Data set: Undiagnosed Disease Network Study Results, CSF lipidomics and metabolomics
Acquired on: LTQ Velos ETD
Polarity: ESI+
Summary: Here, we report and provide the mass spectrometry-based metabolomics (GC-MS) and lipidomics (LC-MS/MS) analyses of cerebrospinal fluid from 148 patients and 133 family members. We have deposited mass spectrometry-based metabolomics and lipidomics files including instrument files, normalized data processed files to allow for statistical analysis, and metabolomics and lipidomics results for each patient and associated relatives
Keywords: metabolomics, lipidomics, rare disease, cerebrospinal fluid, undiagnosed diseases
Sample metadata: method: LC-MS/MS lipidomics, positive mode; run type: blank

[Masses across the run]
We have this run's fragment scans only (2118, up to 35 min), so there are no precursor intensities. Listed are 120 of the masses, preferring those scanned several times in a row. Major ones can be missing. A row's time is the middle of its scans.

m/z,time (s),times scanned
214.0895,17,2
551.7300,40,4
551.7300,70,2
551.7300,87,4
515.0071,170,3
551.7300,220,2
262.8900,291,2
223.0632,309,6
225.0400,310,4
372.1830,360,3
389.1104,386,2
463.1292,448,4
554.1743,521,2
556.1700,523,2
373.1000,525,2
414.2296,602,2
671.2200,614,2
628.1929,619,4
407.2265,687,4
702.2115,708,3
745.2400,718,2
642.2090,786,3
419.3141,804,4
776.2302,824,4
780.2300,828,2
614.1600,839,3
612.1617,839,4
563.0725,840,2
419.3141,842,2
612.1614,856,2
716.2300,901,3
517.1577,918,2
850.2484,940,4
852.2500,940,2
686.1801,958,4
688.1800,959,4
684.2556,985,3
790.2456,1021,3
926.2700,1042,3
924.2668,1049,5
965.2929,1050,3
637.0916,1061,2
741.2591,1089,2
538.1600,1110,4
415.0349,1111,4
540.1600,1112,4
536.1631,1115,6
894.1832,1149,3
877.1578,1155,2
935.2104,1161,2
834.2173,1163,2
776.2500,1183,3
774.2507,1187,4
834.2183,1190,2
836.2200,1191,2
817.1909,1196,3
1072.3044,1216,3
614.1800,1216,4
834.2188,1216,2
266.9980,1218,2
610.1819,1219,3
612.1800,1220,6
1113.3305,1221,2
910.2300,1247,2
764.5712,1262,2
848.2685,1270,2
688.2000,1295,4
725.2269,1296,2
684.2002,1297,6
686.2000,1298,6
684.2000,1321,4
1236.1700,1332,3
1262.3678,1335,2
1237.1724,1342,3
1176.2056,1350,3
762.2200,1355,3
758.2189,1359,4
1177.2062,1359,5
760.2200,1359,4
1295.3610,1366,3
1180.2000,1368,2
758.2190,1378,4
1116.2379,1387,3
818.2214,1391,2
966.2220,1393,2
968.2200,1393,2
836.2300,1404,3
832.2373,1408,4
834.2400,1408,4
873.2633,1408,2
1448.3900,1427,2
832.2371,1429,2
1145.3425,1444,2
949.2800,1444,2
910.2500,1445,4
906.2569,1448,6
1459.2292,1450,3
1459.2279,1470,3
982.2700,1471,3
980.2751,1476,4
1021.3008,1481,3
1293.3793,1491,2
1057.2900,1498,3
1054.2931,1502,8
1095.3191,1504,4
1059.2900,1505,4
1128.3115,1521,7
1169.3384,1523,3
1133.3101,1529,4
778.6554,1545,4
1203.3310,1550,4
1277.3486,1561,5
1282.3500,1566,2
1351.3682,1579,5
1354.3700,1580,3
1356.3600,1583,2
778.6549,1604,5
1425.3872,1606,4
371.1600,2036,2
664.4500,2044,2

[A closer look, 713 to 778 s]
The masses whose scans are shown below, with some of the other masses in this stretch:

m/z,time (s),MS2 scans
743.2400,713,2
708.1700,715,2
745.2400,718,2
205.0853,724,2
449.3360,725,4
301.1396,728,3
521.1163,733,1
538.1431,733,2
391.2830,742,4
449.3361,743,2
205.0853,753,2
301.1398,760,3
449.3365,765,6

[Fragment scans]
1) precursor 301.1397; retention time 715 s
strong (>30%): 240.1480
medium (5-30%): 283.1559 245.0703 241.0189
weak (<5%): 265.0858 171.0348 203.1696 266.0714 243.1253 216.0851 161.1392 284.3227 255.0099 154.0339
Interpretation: Best ion formula, uncertain: C16H22NaO4+. A better scan would help confirm this.
Ranked candidates for C16H22O4 [M+Na]+: Diisobutyl phthalate, CC(C)COC(=O)c1ccccc1C(=O)OCC(C)C, p=12%; Dibutyl terephthalate, CCCCOC(=O)c1ccc(C(=O)OCCCC)cc1, p=5%; none of these, p=83%

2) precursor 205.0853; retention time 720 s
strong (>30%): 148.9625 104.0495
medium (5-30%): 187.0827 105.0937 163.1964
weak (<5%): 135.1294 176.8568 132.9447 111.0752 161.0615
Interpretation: Best ion formula, uncertain: C12H13O3+. A better scan would help confirm this. Some main peaks are unassigned, so the spectrum may be mixed.

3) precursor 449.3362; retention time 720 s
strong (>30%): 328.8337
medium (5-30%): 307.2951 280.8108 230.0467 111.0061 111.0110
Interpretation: Best ion formula, uncertain: C26H45N2O4+. A better scan would help confirm this.

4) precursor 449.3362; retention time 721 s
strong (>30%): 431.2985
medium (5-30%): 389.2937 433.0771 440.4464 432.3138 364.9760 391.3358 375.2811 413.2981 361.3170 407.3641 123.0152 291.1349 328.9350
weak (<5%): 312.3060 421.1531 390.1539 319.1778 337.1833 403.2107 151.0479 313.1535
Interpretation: Best ion formula, uncertain: C26H45N2O4+. A better scan would help confirm this. Some main peaks are unassigned, so the spectrum may be mixed.

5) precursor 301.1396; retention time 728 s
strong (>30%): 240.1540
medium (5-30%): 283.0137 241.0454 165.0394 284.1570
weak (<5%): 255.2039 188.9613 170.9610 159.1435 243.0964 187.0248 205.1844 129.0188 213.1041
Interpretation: Best ion formula, uncertain: C16H22NaO4+. A better scan would help confirm this.

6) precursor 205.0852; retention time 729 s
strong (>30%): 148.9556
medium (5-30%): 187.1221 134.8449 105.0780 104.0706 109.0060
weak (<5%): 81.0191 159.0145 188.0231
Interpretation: Best ion formula, uncertain: C12H13O3+. A better scan would help confirm this. Some main peaks are unassigned, so the spectrum may be mixed.

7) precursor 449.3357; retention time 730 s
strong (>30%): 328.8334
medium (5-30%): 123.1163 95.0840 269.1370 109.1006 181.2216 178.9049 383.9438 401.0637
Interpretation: Best ion formula, uncertain: C26H45N2O4+. A better scan would help confirm this.

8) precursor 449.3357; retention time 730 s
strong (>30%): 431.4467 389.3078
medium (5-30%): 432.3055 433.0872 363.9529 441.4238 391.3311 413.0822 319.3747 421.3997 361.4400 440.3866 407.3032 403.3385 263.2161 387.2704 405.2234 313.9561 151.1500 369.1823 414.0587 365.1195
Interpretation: Best ion formula, uncertain: C26H45N2O4+. A better scan would help confirm this. Some main peaks are unassigned, so the spectrum may be mixed.

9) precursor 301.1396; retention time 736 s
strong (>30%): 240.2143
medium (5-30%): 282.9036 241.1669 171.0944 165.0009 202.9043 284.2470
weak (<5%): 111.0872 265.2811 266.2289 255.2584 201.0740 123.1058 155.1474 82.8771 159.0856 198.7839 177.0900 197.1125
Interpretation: Best ion formula, uncertain: C16H22NaO4+. A better scan would help confirm this.

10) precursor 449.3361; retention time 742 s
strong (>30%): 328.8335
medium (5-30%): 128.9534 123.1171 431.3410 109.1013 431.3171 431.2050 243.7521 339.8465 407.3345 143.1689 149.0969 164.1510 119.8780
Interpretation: Best ion formula, uncertain: C26H45N2O4+. A better scan would help confirm this.

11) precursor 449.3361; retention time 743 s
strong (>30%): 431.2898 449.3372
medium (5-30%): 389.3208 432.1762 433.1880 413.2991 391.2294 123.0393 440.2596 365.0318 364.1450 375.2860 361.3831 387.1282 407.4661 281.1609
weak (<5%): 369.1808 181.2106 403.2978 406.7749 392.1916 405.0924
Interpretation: Best ion formula, uncertain: C26H45N2O4+. A better scan would help confirm this. Some main peaks are unassigned, so the spectrum may be mixed.

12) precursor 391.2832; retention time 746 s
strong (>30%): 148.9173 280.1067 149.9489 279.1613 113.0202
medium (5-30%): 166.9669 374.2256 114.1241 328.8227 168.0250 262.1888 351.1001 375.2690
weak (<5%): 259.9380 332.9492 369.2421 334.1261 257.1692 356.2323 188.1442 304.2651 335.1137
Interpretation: Best ion formula, uncertain: C24H39O4+. A better scan would help confirm this. Some main peaks are unassigned, so the spectrum may be mixed.

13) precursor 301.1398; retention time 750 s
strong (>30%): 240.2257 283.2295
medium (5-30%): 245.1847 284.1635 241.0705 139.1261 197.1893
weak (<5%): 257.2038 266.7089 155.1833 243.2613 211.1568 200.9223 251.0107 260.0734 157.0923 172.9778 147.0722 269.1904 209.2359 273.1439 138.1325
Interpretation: Best ion formula, uncertain: C16H22NaO4+. A better scan would help confirm this.

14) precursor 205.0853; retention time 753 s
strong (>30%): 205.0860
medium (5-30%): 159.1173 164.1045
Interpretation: Best ion formula, uncertain: C12H13O3+. A better scan would help confirm this.

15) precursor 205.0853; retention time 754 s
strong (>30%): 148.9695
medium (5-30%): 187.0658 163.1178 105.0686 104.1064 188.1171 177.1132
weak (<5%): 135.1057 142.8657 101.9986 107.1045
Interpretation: Best ion formula, uncertain: C12H13O3+. A better scan would help confirm this. Some main peaks are unassigned, so the spectrum may be mixed.

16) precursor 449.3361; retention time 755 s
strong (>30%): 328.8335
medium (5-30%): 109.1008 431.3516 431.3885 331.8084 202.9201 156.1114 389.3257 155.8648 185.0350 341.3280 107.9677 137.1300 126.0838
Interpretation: Best ion formula, uncertain: C26H45N2O4+. A better scan would help confirm this.

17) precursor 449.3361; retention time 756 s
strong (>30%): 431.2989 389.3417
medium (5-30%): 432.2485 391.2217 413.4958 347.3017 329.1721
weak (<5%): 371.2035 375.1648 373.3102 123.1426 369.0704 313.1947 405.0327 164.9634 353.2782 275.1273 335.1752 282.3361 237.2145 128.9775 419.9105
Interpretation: Best ion formula, uncertain: C26H45N2O4+. A better scan would help confirm this.

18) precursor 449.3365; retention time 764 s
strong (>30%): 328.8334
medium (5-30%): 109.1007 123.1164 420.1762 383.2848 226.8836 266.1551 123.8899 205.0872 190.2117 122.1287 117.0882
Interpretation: Best ion formula, uncertain: C26H45N2O4+. A better scan would help confirm this.

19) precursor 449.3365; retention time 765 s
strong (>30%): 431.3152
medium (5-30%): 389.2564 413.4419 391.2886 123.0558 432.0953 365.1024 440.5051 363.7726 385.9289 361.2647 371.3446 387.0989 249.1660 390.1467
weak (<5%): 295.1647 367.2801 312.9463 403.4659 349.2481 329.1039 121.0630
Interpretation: Best ion formula, uncertain: C26H45N2O4+. A better scan would help confirm this. Some main peaks are unassigned, so the spectrum may be mixed.

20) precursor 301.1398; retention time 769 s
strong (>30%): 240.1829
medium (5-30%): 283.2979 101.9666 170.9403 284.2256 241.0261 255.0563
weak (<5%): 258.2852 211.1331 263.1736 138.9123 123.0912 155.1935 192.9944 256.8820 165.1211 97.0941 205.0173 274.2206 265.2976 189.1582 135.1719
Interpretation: Best ion formula, uncertain: C16H22NaO4+. A better scan would help confirm this.

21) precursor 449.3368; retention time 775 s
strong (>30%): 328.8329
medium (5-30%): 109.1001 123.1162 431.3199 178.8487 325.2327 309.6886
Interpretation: Best ion formula, uncertain: C26H45N2O4+. A better scan would help confirm this.

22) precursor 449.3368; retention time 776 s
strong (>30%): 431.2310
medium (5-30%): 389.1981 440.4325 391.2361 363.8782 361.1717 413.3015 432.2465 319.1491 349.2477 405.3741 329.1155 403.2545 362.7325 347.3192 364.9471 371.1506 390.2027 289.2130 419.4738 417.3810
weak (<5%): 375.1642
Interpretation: Best ion formula, uncertain: C26H45N2O4+. A better scan would help confirm this. Some main peaks are unassigned, so the spectrum may be mixed.

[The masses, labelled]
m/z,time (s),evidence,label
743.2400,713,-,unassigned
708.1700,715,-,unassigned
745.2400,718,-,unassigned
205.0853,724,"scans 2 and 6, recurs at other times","tentatively C12H13O3+ (the spectrum may be mixed) (perhaps background, or a peak's tail)"
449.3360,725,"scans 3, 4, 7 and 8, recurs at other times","tentatively C26H45N2O4+ (perhaps background, or a peak's tail)"
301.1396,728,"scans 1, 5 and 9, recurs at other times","tentatively C16H22NaO4+ (perhaps background, or a peak's tail)"
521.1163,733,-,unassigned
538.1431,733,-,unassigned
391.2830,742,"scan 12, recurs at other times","tentatively C24H39O4+ (the spectrum may be mixed) (perhaps background, or a peak's tail)"
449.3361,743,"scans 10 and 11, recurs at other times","tentatively C26H45N2O4+ (perhaps background, or a peak's tail)"
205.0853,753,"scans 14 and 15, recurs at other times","tentatively C12H13O3+ (perhaps background, or a peak's tail)"
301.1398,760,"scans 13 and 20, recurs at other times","tentatively C16H22NaO4+ (perhaps background, or a peak's tail)"
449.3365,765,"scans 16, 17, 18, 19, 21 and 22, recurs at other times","tentatively C26H45N2O4+ (perhaps background, or a peak's tail)"